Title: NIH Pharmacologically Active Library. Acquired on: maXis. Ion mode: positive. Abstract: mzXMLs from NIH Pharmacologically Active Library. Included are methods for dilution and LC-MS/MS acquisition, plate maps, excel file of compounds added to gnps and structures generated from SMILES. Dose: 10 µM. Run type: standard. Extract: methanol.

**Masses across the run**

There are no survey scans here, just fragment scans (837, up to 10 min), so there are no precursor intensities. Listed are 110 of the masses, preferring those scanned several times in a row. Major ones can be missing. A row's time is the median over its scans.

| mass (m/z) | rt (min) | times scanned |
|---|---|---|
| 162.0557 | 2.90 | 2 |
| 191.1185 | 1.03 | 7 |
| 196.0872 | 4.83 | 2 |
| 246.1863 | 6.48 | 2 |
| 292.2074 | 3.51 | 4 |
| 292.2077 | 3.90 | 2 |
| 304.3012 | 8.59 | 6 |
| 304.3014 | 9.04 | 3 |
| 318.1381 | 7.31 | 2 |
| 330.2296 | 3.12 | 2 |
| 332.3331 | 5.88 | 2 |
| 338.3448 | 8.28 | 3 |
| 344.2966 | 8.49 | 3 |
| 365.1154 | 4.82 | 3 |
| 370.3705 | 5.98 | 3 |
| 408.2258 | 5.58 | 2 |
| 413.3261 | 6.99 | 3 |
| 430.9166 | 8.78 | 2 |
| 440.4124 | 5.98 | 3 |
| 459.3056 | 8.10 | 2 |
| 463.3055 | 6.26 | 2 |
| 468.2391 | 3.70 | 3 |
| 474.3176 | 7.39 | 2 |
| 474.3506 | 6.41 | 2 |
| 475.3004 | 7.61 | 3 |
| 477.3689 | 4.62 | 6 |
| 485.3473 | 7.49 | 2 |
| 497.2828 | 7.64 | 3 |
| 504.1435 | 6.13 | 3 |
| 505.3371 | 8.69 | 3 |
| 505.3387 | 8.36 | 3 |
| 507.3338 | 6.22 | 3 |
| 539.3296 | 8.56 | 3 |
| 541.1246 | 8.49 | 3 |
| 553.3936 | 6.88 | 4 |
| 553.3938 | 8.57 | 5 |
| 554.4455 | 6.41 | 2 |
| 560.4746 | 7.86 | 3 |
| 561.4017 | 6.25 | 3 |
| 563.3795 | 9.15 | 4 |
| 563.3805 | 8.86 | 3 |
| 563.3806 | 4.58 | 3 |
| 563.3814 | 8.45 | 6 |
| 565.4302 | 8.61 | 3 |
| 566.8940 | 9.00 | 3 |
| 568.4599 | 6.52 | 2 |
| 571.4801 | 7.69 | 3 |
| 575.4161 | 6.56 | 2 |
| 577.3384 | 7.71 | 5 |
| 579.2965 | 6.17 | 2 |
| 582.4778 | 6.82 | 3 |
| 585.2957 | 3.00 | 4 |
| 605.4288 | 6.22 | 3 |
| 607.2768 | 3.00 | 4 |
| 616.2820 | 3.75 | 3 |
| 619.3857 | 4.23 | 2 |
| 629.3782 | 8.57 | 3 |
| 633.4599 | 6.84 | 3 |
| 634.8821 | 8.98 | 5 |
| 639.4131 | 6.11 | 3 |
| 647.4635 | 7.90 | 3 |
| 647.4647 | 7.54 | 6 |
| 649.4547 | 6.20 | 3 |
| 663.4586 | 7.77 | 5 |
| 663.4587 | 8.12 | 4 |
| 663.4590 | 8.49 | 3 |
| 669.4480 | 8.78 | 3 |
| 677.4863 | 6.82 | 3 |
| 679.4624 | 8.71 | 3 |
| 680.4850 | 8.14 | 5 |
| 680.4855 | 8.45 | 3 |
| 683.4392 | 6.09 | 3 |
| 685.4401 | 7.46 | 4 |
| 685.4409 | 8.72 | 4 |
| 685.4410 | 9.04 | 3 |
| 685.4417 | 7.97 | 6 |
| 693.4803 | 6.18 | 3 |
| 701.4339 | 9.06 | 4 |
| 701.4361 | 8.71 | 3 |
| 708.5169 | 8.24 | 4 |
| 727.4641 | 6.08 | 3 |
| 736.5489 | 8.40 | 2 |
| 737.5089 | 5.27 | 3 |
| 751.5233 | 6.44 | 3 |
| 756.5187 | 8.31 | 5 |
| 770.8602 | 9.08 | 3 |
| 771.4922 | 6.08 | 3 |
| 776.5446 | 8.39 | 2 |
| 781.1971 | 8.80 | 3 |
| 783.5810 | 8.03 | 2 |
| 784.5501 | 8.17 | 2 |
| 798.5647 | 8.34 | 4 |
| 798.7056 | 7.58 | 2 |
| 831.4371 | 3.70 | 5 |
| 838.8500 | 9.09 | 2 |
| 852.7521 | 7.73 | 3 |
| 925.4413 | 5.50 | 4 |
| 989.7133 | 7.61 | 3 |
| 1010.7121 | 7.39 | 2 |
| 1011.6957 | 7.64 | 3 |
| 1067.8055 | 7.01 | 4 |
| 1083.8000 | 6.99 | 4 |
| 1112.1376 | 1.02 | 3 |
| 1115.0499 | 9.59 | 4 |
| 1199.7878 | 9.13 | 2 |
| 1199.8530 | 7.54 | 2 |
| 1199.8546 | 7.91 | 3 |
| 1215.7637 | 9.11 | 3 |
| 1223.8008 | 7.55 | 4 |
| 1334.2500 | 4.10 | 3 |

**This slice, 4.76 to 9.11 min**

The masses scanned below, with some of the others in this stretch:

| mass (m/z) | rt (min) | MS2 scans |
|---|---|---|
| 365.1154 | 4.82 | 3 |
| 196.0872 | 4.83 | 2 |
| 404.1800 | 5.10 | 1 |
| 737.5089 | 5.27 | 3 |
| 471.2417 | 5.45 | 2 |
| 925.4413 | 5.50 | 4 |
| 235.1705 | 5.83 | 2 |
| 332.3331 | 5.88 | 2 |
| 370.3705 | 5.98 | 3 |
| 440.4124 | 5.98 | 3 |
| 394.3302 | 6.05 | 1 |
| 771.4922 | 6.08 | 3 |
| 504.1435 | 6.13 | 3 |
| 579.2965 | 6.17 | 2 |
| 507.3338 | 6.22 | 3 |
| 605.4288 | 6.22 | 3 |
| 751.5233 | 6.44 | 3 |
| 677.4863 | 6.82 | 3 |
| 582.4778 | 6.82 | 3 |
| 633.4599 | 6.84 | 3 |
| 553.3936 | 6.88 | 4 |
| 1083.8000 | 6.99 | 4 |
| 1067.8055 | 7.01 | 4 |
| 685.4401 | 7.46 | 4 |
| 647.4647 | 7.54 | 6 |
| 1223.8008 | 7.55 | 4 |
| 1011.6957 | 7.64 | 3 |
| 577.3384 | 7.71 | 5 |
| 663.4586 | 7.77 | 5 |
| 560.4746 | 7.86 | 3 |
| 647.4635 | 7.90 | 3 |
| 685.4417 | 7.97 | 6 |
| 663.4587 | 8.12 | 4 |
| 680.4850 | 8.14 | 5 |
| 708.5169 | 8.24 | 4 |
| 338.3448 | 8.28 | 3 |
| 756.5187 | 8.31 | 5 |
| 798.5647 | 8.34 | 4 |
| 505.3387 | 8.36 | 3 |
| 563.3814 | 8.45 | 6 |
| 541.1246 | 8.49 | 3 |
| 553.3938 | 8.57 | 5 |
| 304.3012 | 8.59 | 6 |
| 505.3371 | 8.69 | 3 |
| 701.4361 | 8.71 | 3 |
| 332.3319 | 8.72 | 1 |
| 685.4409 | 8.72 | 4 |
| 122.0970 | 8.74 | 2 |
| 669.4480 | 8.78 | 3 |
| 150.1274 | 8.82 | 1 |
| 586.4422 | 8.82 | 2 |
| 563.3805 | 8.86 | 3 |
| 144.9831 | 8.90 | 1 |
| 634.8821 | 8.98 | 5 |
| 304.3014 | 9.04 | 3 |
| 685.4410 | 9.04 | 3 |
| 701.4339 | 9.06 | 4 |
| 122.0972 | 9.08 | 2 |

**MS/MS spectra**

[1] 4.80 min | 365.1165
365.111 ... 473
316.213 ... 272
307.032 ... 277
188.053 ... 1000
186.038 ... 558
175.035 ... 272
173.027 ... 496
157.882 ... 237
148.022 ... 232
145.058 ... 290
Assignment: Likely alazanine, CCN1C(=CC=Cc2sc3ccccc3[n+]2CC)Sc2ccccc21 (C21H21N2S2, [M]+). Estimated probability 0.83.
Peaks: 148.022 C8H6NS+; 175.035 C6H11N2S2+; 188.053 C11H10NS+; 307.032 C17H11N2S2+ (loss of C4H10); 365.111 C21H21N2S2+ precursor
Ranked candidates for C21H21N2S2 [M]+: alazanine, CCN1C(=CC=Cc2sc3ccccc3[n+]2CC)Sc2ccccc21: 0.83; none of these: 0.17

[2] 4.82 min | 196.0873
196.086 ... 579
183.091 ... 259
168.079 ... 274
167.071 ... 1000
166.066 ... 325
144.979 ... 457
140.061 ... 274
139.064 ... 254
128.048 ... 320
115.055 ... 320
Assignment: Ion C12H10N3+, likely [M+H]+ of C12H9N3; structure open. Much of the strong signal is not assigned to this ion.

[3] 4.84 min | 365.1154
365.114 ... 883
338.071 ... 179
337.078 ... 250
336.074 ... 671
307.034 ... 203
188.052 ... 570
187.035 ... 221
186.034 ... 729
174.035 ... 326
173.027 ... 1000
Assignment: Ion C21H21N2S2+, likely [M]+ of C21H21N2S2; structure open. Estimated probability 0.79.
Peaks: 188.052 C11H10NS+; 307.034 C17H11N2S2+ (loss of C4H10); 365.114 C21H21N2S2+ precursor
Ranked candidates for C21H21N2S2 [M]+: alazanine, CCN1C(=CC=Cc2sc3ccccc3[n+]2CC)Sc2ccccc21: 0.23; none of these: 0.77

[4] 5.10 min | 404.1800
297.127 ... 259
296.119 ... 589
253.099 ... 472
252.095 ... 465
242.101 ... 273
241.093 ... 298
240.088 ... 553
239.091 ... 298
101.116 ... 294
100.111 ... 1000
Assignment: Tentative composition C26H27ClNO+. Much of the strong signal is not assigned to this ion.

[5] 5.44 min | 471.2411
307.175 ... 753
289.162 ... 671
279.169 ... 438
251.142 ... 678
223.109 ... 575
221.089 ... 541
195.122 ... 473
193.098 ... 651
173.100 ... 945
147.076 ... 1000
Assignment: The ion is C27H35O7+. A better scan would help confirm this. Much of the strong signal is not assigned to this ion.

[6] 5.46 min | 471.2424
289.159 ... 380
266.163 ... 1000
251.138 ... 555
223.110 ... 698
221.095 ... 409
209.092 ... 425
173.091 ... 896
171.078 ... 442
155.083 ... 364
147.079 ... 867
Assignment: The ion is C27H35O7+. Estimated probability 0.93.
Peaks: 147.079 C10H11O+; 171.078 C12H11O+; 221.095 C16H13O+; 223.110 C16H15O+; 289.159 C21H21O+

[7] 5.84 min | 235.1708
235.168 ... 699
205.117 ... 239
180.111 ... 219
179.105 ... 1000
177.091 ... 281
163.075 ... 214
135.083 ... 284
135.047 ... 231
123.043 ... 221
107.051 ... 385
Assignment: Tentative composition C15H23O2+.

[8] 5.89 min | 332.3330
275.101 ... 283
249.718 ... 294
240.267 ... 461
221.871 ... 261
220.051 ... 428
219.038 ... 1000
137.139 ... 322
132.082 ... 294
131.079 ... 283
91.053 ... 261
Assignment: Tentative composition C23H42N+. Much of the strong signal is not assigned to this ion.

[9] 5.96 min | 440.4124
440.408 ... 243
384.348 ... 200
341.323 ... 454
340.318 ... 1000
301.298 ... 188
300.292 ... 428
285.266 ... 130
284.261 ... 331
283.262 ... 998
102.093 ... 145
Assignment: Ion C27H54NO3+, likely [M+H]+ of C27H53NO3; structure open. A better scan would help confirm this. Estimated probability 0.90.
Peaks: 283.262 C18H35O2+; 300.292 C18H38NO2+; 340.318 C21H42NO2+; 384.348 C23H46NO3+ (loss of C4H8); 440.408 C27H54NO3+ precursor
Ranked candidates for C27H53NO3 [M+H]+: CCCCCCCCCCCCCCCC(=O)OCCN1C(C)(C)CC(O)CC1(C)C (in silico): 0.19; none of these: 0.81

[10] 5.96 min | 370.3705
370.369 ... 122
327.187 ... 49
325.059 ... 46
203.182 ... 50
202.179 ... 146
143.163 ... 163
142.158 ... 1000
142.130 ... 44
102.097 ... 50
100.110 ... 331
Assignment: Ion C23H48NO2+, likely [M+H]+ of C23H47NO2; structure open. Estimated probability 0.93.
Peaks: 100.110 C6H14N+; 142.158 C9H20N+; 202.179 C11H24NO2+; 370.369 C23H48NO2+ precursor
Ranked candidates for C23H47NO2 [M+H]+: CCCCCCCCCCCCOC(=O)CCN(CCCC)CCCC (in silico): 0.15; none of these: 0.85

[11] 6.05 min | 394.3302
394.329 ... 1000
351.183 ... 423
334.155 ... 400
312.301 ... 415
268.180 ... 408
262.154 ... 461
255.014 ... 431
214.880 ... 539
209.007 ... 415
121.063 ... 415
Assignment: Tentative composition C22H45NNaO3+. Another ion of the same compound would help confirm this. Much of the strong signal is not assigned to this ion.

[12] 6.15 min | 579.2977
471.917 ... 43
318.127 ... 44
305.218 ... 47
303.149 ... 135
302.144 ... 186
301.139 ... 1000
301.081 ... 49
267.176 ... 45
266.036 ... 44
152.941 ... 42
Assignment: Tentative composition C32H44NaO8+. A better scan would help confirm this. Estimated probability 0.85.
Peaks: 301.081 C18H14NaO3+

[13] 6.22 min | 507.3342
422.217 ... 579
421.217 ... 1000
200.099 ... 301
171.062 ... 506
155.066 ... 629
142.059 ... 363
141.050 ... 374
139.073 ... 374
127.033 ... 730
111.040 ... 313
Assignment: Tentative composition C29H47O7+. A better scan would help confirm this.

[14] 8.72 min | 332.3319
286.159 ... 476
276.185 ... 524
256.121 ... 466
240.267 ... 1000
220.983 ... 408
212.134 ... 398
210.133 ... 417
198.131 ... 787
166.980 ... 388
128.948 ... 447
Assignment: [M]+ of C23H42N; a weak lead is Benzyl-dimethyl-tetradecylammonium, CCCCCCCCCCCCCC[N+](C)(C)Cc1ccccc1 or something close to it. Much of the strong signal is not assigned to this ion.

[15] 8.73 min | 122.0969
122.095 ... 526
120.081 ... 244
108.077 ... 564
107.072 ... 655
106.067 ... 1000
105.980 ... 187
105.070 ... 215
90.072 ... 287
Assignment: Tentatively N,N-Dimethylaniline, CN(C)c1ccccc1 (C8H11N, [M+H]+). Estimated probability 0.57.
Peaks: 105.070 C8H9+ (loss of NH3); 106.067 C7H8N+ (loss of CH4); 122.095 C8H12N+ precursor
Ranked candidates for C8H11N [M+H]+: N,N-Dimethylaniline, CN(C)c1ccccc1: 0.57; 2,4,6-Trimethylpyridine, Cc1cc(C)nc(C)c1: 0.05; none of these: 0.38

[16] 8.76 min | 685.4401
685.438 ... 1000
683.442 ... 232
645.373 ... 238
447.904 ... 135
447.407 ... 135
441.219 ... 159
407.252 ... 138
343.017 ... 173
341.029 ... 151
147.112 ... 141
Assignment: The ion is C42H63NaO4P+. Another ion of the same compound would help confirm this.

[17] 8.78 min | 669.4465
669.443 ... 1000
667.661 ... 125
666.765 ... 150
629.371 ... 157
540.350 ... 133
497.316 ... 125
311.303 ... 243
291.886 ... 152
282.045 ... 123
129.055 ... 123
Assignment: Tentative composition C42H63NaO3P+. Another ion of the same compound would help confirm this.

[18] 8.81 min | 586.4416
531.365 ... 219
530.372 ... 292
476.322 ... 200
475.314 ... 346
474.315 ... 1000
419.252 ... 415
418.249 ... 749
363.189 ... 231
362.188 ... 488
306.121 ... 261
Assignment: Ion C36H61NO3P+, likely [M+H]+ of C36H60NO3P; structure open. Estimated probability 0.77. Likely class: Benzene and substituted derivatives. A better scan would help confirm this.
Peaks: 306.121 C16H21NO3P+; 362.188 C20H29NO3P+; 418.249 C24H37NO3P+; 474.315 C28H45NO3P+; 530.372 C32H53NO3P+ (loss of C4H8)
Ranked candidates for C36H60NO3P [M+H]+: CCCCN(CCCC)P(=O)(Oc1ccc(C(C)(C)C)cc1C(C)(C)C)Oc1ccc(C(C)(C)C)cc1C(C)(C)C (in silico): 0.09; CC(C)(C)c1cc(C(C)(C)C)c(OP(N)(=O)Oc2c(C(C)(C)C)cc(C(C)(C)C)cc2C(C)(C)C)c(C(C)(C)C)c1 (in silico): 0.03; none of these: 0.88

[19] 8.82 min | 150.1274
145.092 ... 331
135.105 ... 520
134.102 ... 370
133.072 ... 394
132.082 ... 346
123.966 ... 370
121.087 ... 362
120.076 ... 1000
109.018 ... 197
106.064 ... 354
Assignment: Tentative composition C10H16N+. Much of the strong signal is not assigned to this ion.

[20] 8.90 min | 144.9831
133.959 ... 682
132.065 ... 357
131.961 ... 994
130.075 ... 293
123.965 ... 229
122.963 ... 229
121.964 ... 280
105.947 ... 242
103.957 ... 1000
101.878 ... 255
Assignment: Likely inorganic or metal-containing ion. Estimated probability 0.80.

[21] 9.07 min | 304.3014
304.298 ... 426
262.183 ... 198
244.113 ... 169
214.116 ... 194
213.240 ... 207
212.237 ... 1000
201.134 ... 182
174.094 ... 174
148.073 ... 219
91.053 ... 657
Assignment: Tentative composition C21H38N+. Much of the strong signal is not assigned to this ion.

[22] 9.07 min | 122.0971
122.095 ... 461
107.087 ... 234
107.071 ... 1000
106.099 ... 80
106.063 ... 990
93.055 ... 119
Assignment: Ion C8H12N+, likely [M+H]+ of C8H11N; structure open.

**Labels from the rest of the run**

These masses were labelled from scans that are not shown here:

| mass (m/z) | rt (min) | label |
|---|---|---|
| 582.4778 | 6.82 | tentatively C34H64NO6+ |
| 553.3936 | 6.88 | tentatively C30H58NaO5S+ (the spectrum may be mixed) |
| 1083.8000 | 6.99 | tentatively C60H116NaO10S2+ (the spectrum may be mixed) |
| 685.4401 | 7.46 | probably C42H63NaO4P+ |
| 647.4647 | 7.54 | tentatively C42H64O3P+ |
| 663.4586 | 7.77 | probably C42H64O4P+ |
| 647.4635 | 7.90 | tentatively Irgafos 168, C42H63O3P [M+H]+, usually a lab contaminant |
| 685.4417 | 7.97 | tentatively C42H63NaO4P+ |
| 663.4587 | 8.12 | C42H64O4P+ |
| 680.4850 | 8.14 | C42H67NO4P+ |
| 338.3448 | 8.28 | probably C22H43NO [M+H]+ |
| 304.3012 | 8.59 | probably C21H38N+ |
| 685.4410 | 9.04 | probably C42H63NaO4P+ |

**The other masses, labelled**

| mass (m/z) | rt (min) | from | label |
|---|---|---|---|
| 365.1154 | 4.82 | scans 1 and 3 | likely alazanine, C21H21N2S2 [M]+ |
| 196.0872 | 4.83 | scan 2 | probably C12H9N3 [M+H]+ (the spectrum may be mixed) |
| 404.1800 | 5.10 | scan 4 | tentatively C26H27ClNO+ (the spectrum may be mixed) |
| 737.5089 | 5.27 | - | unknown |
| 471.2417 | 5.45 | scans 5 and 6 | probably C27H35O7+ (the spectrum may be mixed) |
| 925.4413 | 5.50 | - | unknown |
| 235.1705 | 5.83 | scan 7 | tentatively C15H23O2+ |
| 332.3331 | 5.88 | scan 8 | tentatively C23H42N+ (the spectrum may be mixed) |
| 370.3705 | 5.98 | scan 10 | probably C23H47NO2 [M+H]+ |
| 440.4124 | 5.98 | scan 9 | probably C27H53NO3 [M+H]+ |
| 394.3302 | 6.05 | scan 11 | tentatively C22H45NNaO3+ (the spectrum may be mixed) |
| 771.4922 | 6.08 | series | likely a PEG-type polymer or detergent, one of a series 44.026 Da apart in neutral mass |
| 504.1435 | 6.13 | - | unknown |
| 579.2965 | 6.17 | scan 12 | tentatively C32H44NaO8+ |
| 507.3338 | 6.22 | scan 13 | tentatively C29H47O7+, in a PEG-type series, so probably a contaminant |
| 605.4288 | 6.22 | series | likely a PEG-type polymer or detergent, one of a series 44.026 Da apart in neutral mass |
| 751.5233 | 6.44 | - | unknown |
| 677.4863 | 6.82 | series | likely a PEG-type polymer or detergent, one of a series 44.026 Da apart in neutral mass |
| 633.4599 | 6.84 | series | likely a PEG-type polymer or detergent, one of a series 44.026 Da apart in neutral mass |
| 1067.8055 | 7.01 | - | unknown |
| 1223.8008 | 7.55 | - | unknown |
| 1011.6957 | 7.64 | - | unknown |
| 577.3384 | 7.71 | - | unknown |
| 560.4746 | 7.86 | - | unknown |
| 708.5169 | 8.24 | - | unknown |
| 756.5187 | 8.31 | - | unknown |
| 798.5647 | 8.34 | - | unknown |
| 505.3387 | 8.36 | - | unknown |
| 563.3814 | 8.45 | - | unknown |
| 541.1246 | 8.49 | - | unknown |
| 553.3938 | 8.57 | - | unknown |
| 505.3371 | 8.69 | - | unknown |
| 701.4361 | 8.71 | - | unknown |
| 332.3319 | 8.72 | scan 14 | tentatively Benzyl-dimethyl-tetradecylammonium or an isomer, C23H42N [M]+ (the spectrum may be mixed), usually a lab contaminant |
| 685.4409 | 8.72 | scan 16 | probably C42H63NaO4P+ |
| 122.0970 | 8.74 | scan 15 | tentatively N,N-Dimethylaniline, C8H11N [M+H]+, usually a lab contaminant |
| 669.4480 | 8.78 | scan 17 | tentatively C42H63NaO3P+ |
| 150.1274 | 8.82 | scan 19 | tentatively C10H16N+ (the spectrum may be mixed) |
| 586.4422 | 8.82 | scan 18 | probably C36H60NO3P [M+H]+ |
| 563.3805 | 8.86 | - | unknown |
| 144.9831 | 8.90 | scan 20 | probably an inorganic or metal-containing ion |
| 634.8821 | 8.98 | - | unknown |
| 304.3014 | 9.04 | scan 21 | tentatively C21H38N+ (the spectrum may be mixed) |
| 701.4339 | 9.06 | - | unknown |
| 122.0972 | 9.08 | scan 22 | probably C8H11N [M+H]+ |